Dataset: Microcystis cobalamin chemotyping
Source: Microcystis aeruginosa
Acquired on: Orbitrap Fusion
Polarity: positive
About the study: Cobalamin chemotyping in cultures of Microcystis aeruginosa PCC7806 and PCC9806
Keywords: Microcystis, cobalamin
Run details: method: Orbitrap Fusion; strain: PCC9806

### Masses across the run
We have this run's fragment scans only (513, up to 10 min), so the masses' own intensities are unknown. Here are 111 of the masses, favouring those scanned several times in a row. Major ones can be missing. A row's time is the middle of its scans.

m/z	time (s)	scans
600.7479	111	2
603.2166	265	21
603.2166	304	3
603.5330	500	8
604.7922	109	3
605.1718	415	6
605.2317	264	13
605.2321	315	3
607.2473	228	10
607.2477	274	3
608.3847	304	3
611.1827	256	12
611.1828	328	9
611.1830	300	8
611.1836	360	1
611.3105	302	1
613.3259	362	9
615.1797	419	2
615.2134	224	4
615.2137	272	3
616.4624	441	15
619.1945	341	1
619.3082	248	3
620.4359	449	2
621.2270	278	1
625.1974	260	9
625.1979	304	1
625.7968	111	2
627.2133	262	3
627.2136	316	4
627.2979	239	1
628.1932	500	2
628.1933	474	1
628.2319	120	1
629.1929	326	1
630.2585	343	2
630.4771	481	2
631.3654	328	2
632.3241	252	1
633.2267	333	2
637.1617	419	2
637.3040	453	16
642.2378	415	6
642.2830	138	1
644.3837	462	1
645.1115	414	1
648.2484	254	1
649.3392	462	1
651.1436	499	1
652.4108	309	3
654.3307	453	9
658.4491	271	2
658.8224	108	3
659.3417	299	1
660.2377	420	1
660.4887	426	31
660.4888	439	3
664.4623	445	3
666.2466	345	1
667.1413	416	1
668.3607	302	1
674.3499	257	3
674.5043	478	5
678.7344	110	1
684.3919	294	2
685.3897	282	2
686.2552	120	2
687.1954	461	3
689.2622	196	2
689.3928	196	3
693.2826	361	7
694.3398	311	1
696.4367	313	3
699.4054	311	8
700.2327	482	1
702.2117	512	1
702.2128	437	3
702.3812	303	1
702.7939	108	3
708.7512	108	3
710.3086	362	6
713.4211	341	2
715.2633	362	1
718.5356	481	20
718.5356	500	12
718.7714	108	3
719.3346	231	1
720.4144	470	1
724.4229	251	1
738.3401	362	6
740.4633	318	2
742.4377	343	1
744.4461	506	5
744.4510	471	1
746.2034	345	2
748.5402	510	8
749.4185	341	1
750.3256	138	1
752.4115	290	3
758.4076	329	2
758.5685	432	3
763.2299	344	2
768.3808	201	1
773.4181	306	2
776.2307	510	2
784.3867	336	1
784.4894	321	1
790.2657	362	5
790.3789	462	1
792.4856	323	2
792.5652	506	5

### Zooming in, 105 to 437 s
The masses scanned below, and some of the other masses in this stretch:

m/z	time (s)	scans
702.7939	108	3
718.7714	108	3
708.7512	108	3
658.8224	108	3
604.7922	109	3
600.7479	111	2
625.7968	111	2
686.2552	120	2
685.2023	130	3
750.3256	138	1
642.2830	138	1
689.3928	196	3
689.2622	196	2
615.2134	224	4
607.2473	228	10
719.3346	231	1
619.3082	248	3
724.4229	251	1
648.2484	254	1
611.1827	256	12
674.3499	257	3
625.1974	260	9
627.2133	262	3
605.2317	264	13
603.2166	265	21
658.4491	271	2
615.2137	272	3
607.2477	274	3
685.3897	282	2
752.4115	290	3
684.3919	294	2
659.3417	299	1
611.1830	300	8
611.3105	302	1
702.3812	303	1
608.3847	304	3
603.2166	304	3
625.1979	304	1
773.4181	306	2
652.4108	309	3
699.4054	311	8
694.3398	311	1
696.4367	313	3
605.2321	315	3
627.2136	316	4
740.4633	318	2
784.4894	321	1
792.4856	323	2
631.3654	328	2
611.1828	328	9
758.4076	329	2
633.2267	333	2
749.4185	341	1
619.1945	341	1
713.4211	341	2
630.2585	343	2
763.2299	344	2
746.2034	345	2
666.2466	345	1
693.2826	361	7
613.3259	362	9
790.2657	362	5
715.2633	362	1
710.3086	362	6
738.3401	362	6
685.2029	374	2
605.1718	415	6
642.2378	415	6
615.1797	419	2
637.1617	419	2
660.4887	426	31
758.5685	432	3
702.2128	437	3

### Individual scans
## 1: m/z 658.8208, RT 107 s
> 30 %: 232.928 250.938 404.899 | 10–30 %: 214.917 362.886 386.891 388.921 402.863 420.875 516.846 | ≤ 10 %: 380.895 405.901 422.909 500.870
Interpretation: Reads as inorganic or metal-containing ion. (p = 0.80)

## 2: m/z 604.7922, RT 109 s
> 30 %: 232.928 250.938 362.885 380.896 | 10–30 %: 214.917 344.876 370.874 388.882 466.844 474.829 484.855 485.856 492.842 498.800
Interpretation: Reads as inorganic or metal-containing ion. (p = 0.80)

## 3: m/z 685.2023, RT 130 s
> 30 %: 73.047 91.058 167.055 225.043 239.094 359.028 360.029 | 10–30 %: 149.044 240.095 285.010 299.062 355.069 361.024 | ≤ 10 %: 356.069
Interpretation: Reads as siloxane background ion. A better scan would help confirm this. (p = 0.93)

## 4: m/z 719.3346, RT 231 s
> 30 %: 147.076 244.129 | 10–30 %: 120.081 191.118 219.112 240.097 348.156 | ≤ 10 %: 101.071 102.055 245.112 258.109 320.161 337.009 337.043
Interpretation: Ion formula probably C32H47N8O11+. (p = 0.51).
Possible structures for C32H46N8O11 [M+H]+ (probability):
13% CC(N)C(=O)NC(Cc1ccccc1)C(=O)NC(CCC(=O)O)C(=O)NC(CCC(N)=O)C(=O)N1CCCC1C(=O)NC(CCC(N)=O)C(=O)O (in silico)
87% other
Annotated peaks:
101.071: C4H9N2O+
102.055: C4H8NO2+
120.081: C8H10N+
147.076: C5H11N2O3+
191.118: C11H15N2O+

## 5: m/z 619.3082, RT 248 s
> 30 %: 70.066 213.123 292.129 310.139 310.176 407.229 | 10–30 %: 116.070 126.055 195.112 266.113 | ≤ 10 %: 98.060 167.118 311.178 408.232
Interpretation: Ion C29H43N6O9+, likely [M+H]+ of C29H42N6O9; structure open. (p = 0.87).
Annotated peaks:
70.066: C4H8N+
98.060: C5H8NO+
116.070: C5H10NO2+
126.055: C6H8NO2+
167.118: C9H15N2O+
195.112: C10H15N2O2+
213.123: C10H17N2O3+
266.113: C12H16N3O4+
292.129: C14H18N3O4+
310.176: C15H24N3O4+

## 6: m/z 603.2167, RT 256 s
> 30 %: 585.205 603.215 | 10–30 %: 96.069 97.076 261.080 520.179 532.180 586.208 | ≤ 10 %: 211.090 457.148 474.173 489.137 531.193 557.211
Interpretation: Ion formula probably C26H35N8O5S2+. (p = 0.61).
Annotated peaks:
97.076: C5H9N2+
474.173: C21H28N7O2S2+ (loss of C5H7NO3)
489.137: C21H25N6O4S2+ (loss of C5H10N2O)
532.180: C23H30N7O4S2+ (loss of C3H5NO)
557.211: C25H33N8O3S2+ (loss of CH2O2)
585.205: C26H33N8O4S2+ (loss of H2O)
603.215: C26H35N8O5S2+ precursor

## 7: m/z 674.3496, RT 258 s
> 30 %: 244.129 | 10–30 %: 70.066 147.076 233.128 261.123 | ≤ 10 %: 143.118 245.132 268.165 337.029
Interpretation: [M+H]+ of C32H47N7O9; a weak lead is CC(N)C(=O)NC(C(=O)N1CCCC1C(=O)NC(Cc1ccc(O)cc1)C(=O)N1CCCC1C(=O)NC(CCC(N)=O)C(=O)O)C(C)C or something close to it. (p = 0.54).
Annotated peaks:
70.066: C4H8N+
143.118: C7H15N2O+
147.076: C5H11N2O3+
233.128: C13H17N2O2+
261.123: C14H17N2O3+

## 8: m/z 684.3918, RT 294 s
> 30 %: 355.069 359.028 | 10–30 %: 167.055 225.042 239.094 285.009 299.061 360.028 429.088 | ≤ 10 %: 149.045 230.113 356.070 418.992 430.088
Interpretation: Reads as siloxane background ion. (p = 0.95)

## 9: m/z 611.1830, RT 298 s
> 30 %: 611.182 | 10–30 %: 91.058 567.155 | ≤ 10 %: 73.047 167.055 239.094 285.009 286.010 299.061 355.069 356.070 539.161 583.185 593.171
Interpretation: Reads as siloxane background ion. A better scan would help confirm this. (p = 0.93)

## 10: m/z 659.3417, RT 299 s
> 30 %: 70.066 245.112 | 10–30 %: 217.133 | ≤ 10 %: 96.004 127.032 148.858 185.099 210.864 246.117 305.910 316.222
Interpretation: Likely CC(NC(=O)C(N)C(C)C)C(=O)N1CCCC1C(=O)NC(Cc1ccccc1)C(=O)N1CCCC1C(=O)NC(CCC(=O)O)C(=O)O or a close isomer (C32H46N6O9, [M+H]+). (p = 0.71). Likely class: Carboxylic acids and derivatives.
Annotated peaks:
70.066: C4H8N+
217.133: C13H17N2O+
316.222: C15H30N3O4+

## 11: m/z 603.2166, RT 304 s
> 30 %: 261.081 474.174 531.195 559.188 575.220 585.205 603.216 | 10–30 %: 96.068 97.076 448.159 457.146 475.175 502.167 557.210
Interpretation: Ion C26H35N8O5S2+, likely [M+H]+ of C26H34N8O5S2; structure open. (p = 0.74).
Annotated peaks:
97.076: C5H9N2+
474.174: C21H28N7O2S2+ (loss of C5H7NO3)
557.210: C25H33N8O3S2+ (loss of CH2O2)
559.188: C24H31N8O4S2+ (loss of C2H4O)
575.220: C25H35N8O4S2+ (loss of CO)
585.205: C26H33N8O4S2+ (loss of H2O)
603.216: C26H35N8O5S2+ precursor

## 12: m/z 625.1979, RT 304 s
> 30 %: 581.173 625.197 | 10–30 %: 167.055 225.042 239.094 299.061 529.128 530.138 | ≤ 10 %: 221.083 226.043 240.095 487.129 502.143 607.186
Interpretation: Comes out with scan 11, and together they fit one molecule, C26H34N8O5S2, as [M+H]+ there and [M+Na]+ here. The ion is then C26H34N8NaO5S2+.
Annotated peaks:
607.186: C26H32N8NaO4S2+ (loss of H2O)
625.197: C26H34N8NaO5S2+ precursor

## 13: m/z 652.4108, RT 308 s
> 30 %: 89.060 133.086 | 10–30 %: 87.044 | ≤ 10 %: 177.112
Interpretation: [M+NH4]+ of C28H58O15, probably HO-PEG14-OH, OCCOCCOCCOCCOCCOCCOCCOCCOCCOCCOCCOCCOCCOCCO. (p = 0.86). Likely class: Organooxygen compounds.
Possible structures for C28H58O15 [M+NH4]+ (probability):
86% HO-PEG14-OH, OCCOCCOCCOCCOCCOCCOCCOCCOCCOCCOCCOCCOCCOCCO
14% other
Annotated peaks:
87.044: C4H7O2+
89.060: C4H9O2+ (*CCOCCO)
133.086: C6H13O3+ (*CCOCCOCCO)
177.112: C8H17O4+ (*CCOCCOCCOCCO)

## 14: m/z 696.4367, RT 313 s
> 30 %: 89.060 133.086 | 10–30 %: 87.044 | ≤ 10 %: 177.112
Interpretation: [M+NH4]+ of C30H62O16, probably HO-PEG15-OH, OCCOCCOCCOCCOCCOCCOCCOCCOCCOCCOCCOCCOCCOCCOCCO. (p = 0.89). Likely class: Organooxygen compounds.
Possible structures for C30H62O16 [M+NH4]+ (probability):
89% HO-PEG15-OH, OCCOCCOCCOCCOCCOCCOCCOCCOCCOCCOCCOCCOCCOCCOCCO
11% other
Annotated peaks:
87.044: C4H7O2+
89.060: C4H9O2+ (*CCOCCO)
133.086: C6H13O3+ (*CCOCCOCCO)
177.112: C8H17O4+ (*CCOCCOCCOCCO)

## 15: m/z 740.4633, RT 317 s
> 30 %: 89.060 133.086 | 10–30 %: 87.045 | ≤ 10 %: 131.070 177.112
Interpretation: [M+NH4]+ of C32H66O17, probably HO-PEG16-OH, OCCOCCOCCOCCOCCOCCOCCOCCOCCOCCOCCOCCOCCOCCOCCOCCO. (p = 0.84). Likely class: Organooxygen compounds.
Possible structures for C32H66O17 [M+NH4]+ (probability):
84% HO-PEG16-OH, OCCOCCOCCOCCOCCOCCOCCOCCOCCOCCOCCOCCOCCOCCOCCOCCO
16% other
Annotated peaks:
87.045: C4H7O2+
89.060: C4H9O2+ (*CCOCCO)
131.070: C6H11O3+
133.086: C6H13O3+ (*CCOCCOCCO)
177.112: C8H17O4+ (*CCOCCOCCOCCO)

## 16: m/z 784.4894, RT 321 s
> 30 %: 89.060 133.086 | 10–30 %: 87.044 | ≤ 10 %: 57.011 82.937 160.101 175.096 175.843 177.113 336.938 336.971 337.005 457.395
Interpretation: [M+NH4]+ of C34H70O18, probably HO-PEG17-OH, OCCOCCOCCOCCOCCOCCOCCOCCOCCOCCOCCOCCOCCOCCOCCOCCOCCO. (p = 0.85). Likely class: Organooxygen compounds.
Possible structures for C34H70O18 [M+NH4]+ (probability):
85% HO-PEG17-OH, OCCOCCOCCOCCOCCOCCOCCOCCOCCOCCOCCOCCOCCOCCOCCOCCOCCO
15% other
Annotated peaks:
87.044: C4H7O2+
89.060: C4H9O2+ (*CCOCCO)
133.086: C6H13O3+ (*CCOCCOCCO)
175.096: C8H15O4+
177.113: C8H17O4+ (*CCOCCOCCOCCO)

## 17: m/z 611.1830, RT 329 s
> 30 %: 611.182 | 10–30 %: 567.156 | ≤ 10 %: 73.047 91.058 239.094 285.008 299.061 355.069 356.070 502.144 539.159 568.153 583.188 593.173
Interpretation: Reads as siloxane background ion. A better scan would help confirm this. (p = 0.93)

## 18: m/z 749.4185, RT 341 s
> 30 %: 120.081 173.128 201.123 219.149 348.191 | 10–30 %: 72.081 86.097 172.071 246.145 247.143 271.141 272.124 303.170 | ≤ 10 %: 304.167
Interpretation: Ion C35H57N8O10+, likely [M+H]+ of C35H56N8O10; structure open. (p = 0.80).
Annotated peaks:
72.081: C4H10N+
86.097: C5H12N+
120.081: C8H10N+
172.071: C6H10N3O3+
173.128: C8H17N2O2+
201.123: C9H17N2O3+
219.149: C13H19N2O+

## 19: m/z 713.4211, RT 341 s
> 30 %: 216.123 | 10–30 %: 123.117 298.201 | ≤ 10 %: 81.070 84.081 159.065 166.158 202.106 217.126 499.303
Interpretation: Ion formula probably C36H61N2O12+. (p = 0.67).
Annotated peaks:
81.070: C6H9+
84.081: C5H10N+
123.117: C9H15+
159.065: C7H11O4+
166.158: C11H20N+
202.106: C9H16NO4+
216.123: C10H18NO4+
298.201: C16H28NO4+
499.303: C25H43N2O8+

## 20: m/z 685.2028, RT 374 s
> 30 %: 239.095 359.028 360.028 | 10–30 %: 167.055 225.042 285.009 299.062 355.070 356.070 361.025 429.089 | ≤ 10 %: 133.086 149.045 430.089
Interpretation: Reads as siloxane background ion. (p = 0.95)

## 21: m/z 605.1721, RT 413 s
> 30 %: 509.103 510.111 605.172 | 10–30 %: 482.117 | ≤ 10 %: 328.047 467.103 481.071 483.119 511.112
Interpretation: Tentatively Microcyclamide GL582, CCC(C)C1NC(=O)c2nc(oc2C)C(C)NC(=O)c2csc(n2)C(Cc2cncn2C)NC(=O)c2csc1n2 (C26H30N8O4S2, [M+Na]+). (p = 0.69).
Possible structures for C26H30N8O4S2 [M+Na]+ (probability):
69% Microcyclamide GL582, CCC(C)C1NC(=O)c2nc(oc2C)C(C)NC(=O)c2csc(n2)C(Cc2cncn2C)NC(=O)c2csc1n2
31% other

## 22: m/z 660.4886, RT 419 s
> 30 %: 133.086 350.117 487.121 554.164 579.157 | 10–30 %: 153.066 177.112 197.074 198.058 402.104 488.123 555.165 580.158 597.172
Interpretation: The ion is C32H70NO12+. A better scan would help confirm this. Some main peaks are unassigned, so the spectrum may be mixed.

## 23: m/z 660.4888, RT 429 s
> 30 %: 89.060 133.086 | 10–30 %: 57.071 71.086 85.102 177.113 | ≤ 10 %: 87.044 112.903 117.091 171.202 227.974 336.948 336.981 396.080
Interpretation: [M+NH4]+ of C32H66O12; a weak lead is CCCCCCCCCCOCCOCCOCCOCCOCCOCCOCCOCCOCCOCCOCCO or something close to it. (p = 0.60). Likely class: Organooxygen compounds.
Annotated peaks:
57.071: C4H9+
71.086: C5H11+
85.102: C6H13+
87.044: C4H7O2+
89.060: C4H9O2+
117.091: C6H13O2+
133.086: C6H13O3+
177.113: C8H17O4+

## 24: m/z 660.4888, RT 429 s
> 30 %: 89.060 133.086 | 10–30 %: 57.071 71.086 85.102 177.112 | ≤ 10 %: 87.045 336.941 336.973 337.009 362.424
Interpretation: [M+NH4]+ of C32H66O12; a weak lead is CCCCCCCCCCOCCOCCOCCOCCOCCOCCOCCOCCOCCOCCOCCO or something close to it. (p = 0.60). Likely class: Organooxygen compounds.
Annotated peaks:
57.071: C4H9+
71.086: C5H11+
85.102: C6H13+
87.045: C4H7O2+
89.060: C4H9O2+
133.086: C6H13O3+
177.112: C8H17O4+

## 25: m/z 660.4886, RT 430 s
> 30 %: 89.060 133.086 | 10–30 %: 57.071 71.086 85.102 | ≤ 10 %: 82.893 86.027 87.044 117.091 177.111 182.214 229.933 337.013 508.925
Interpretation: [M+NH4]+ of C32H66O12; a weak lead is CCCCCCCCCCOCCOCCOCCOCCOCCOCCOCCOCCOCCOCCOCCO or something close to it. (p = 0.60). Likely class: Organooxygen compounds.
Annotated peaks:
57.071: C4H9+
71.086: C5H11+
85.102: C6H13+
87.044: C4H7O2+
89.060: C4H9O2+
117.091: C6H13O2+
133.086: C6H13O3+
177.111: C8H17O4+

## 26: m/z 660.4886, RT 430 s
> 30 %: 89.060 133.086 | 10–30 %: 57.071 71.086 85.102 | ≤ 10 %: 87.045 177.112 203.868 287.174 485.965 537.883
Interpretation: [M+NH4]+ of C32H66O12; a weak lead is CCCCCCCCCCOCCOCCOCCOCCOCCOCCOCCOCCOCCOCCOCCO or something close to it. (p = 0.60). Likely class: Organooxygen compounds.
Annotated peaks:
57.071: C4H9+
71.086: C5H11+
85.102: C6H13+
87.045: C4H7O2+
89.060: C4H9O2+
133.086: C6H13O3+
177.112: C8H17O4+

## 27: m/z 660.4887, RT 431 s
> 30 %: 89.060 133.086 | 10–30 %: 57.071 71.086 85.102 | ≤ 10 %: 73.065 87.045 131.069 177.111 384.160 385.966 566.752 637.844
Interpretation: [M+NH4]+ of C32H66O12; a weak lead is CCCCCCCCCCOCCOCCOCCOCCOCCOCCOCCOCCOCCOCCOCCO or something close to it. (p = 0.60).
Annotated peaks:
57.071: C4H9+
71.086: C5H11+
73.065: C4H9O+
85.102: C6H13+
87.045: C4H7O2+
89.060: C4H9O2+
131.069: C6H11O3+
133.086: C6H13O3+
177.111: C8H17O4+

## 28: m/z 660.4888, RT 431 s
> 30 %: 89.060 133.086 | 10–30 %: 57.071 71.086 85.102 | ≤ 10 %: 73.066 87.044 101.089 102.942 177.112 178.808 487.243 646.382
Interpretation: [M+NH4]+ of C32H66O12; a weak lead is CCCCCCCCCCOCCOCCOCCOCCOCCOCCOCCOCCOCCOCCOCCO or something close to it. (p = 0.60). Likely class: Organooxygen compounds.
Annotated peaks:
57.071: C4H9+
71.086: C5H11+
73.066: C4H9O+
85.102: C6H13+
87.044: C4H7O2+
89.060: C4H9O2+
133.086: C6H13O3+
177.112: C8H17O4+

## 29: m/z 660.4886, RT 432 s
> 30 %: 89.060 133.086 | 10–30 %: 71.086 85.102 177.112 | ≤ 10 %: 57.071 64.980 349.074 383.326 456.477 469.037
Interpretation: [M+NH4]+ of C32H66O12; a weak lead is CCCCCCCCCCOCCOCCOCCOCCOCCOCCOCCOCCOCCOCCOCCO or something close to it. (p = 0.59). Likely class: Organooxygen compounds.
Annotated peaks:
57.071: C4H9+
71.086: C5H11+
85.102: C6H13+
89.060: C4H9O2+
133.086: C6H13O3+
177.112: C8H17O4+
456.477: C29H62NO2+

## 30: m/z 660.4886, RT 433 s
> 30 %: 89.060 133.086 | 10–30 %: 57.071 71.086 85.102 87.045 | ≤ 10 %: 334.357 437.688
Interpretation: [M+NH4]+ of C32H66O12; a weak lead is CCCCCCCCCCOCCOCCOCCOCCOCCOCCOCCOCCOCCOCCOCCO or something close to it. (p = 0.60). Likely class: Organooxygen compounds.
Annotated peaks:
57.071: C4H9+
71.086: C5H11+
85.102: C6H13+
87.045: C4H7O2+
89.060: C4H9O2+
133.086: C6H13O3+

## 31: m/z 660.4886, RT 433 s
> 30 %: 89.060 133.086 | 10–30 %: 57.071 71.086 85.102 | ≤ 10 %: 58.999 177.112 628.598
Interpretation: [M+NH4]+ of C32H66O12; a weak lead is CCCCCCCCCCOCCOCCOCCOCCOCCOCCOCCOCCOCCOCCOCCO or something close to it. (p = 0.60). Likely class: Organooxygen compounds.
Annotated peaks:
57.071: C4H9+
71.086: C5H11+
85.102: C6H13+
89.060: C4H9O2+
133.086: C6H13O3+
177.112: C8H17O4+

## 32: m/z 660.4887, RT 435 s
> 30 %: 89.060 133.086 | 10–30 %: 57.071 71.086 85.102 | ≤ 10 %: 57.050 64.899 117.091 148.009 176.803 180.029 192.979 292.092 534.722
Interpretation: [M+NH4]+ of C32H66O12; a weak lead is CCCCCCCCCCOCCOCCOCCOCCOCCOCCOCCOCCOCCOCCOCCO or something close to it. (p = 0.58). Likely class: Organooxygen compounds.
Annotated peaks:
57.071: C4H9+
71.086: C5H11+
85.102: C6H13+
89.060: C4H9O2+
117.091: C6H13O2+
133.086: C6H13O3+
180.029: C8H6NO4+

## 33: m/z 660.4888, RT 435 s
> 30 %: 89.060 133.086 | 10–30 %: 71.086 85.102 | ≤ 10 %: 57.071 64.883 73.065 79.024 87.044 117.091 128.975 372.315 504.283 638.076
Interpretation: [M+NH4]+ of C32H66O12; a weak lead is CCCCCCCCCCOCCOCCOCCOCCOCCOCCOCCOCCOCCOCCOCCO or something close to it. (p = 0.58). Likely class: Organooxygen compounds.
Annotated peaks:
57.071: C4H9+
71.086: C5H11+
73.065: C4H9O+
85.102: C6H13+
87.044: C4H7O2+
89.060: C4H9O2+
117.091: C6H13O2+
133.086: C6H13O3+

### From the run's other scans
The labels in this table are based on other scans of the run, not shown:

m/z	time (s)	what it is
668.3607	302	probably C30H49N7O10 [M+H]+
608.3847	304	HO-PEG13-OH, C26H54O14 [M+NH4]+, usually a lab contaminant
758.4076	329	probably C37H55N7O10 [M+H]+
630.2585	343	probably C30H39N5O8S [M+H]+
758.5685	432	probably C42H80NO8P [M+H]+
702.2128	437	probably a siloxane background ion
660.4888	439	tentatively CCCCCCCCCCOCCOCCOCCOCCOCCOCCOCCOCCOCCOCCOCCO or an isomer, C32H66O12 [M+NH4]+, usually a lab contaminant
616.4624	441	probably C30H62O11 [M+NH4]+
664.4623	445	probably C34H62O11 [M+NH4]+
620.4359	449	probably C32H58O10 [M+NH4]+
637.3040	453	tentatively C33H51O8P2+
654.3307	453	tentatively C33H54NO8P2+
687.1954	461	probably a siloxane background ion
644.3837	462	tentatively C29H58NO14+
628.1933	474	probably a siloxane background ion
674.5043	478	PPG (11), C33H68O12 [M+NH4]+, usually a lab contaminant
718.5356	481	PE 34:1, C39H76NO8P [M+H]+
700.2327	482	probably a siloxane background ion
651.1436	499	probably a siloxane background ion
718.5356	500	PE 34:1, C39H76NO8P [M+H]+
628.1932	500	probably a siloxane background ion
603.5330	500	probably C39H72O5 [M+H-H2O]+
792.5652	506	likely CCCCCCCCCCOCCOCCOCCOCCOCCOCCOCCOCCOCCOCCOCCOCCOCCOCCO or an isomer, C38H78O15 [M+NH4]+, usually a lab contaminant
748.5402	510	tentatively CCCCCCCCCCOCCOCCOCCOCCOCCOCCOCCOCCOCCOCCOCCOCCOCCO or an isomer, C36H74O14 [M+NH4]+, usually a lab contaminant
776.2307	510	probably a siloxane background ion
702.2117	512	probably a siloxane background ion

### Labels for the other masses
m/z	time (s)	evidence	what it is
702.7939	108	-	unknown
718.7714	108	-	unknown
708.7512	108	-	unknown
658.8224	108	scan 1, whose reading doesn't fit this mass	unknown
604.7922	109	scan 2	probably an inorganic or metal-containing ion
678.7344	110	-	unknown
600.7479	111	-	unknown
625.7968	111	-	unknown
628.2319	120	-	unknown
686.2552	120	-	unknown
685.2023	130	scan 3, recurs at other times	probably a siloxane background ion (perhaps background, or a peak's tail)
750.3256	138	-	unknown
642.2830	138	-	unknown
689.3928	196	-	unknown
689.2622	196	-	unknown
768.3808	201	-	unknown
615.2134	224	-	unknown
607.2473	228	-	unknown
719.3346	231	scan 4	tentatively C32H47N8O11+
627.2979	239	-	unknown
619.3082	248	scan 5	probably C29H42N6O9 [M+H]+
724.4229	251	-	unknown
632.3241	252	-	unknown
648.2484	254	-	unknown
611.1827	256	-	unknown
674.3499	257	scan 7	tentatively CC(N)C(=O)NC(C(=O)N1CCCC1C(=O)NC(Cc1ccc(O)cc1)C(=O)N1CCCC1C(=O)NC(CCC(N)=O)C(=O)O)C(C)C or an isomer, C32H47N7O9 [M+H]+
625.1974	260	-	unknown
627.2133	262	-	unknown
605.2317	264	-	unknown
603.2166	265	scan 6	tentatively C26H35N8O5S2+
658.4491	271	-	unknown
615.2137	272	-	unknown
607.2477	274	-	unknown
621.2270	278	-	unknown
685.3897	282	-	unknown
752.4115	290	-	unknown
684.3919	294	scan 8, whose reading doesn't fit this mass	unknown
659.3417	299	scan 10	likely CC(NC(=O)C(N)C(C)C)C(=O)N1CCCC1C(=O)NC(Cc1ccccc1)C(=O)N1CCCC1C(=O)NC(CCC(=O)O)C(=O)O or an isomer, C32H46N6O9 [M+H]+
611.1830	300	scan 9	probably a siloxane background ion
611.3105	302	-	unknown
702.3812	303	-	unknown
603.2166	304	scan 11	probably C26H34N8O5S2 [M+H]+
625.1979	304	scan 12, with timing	probably [M+Na]+ of the molecule that gives 603.2166 (C26H34N8O5S2)
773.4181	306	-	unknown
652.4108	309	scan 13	likely HO-PEG14-OH, C28H58O15 [M+NH4]+, usually a lab contaminant
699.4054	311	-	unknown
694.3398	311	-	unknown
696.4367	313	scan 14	likely HO-PEG15-OH, C30H62O16 [M+NH4]+, usually a lab contaminant
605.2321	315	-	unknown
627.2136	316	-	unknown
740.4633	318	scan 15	likely HO-PEG16-OH, C32H66O17 [M+NH4]+, usually a lab contaminant
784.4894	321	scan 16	likely HO-PEG17-OH, C34H70O18 [M+NH4]+, usually a lab contaminant
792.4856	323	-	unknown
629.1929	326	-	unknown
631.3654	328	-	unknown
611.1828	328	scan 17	probably a siloxane background ion
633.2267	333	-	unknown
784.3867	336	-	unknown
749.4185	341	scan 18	probably C35H56N8O10 [M+H]+
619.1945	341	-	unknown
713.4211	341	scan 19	tentatively C36H61N2O12+
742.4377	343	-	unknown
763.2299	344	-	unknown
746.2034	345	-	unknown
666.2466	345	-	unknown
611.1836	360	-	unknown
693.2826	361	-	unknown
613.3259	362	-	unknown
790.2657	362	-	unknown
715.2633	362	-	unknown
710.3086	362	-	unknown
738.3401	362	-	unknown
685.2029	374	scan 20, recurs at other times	probably a siloxane background ion (perhaps background, or a peak's tail)
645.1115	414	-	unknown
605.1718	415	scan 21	tentatively Microcyclamide GL582, C26H30N8O4S2 [M+Na]+
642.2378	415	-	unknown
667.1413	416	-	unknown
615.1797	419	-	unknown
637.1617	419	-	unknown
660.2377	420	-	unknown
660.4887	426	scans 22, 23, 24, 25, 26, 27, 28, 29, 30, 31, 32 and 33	tentatively CCCCCCCCCCOCCOCCOCCOCCOCCOCCOCCOCCOCCOCCOCCO or an isomer, C32H66O12 [M+NH4]+, usually a lab contaminant
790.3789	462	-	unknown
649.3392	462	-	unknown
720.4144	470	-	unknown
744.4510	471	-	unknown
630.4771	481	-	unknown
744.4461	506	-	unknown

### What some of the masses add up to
- At 304 s, 2 masses probably come from one molecule, C26H34N8O5S2: 603.2166 [M+H]+ and 625.1979 [M+Na]+.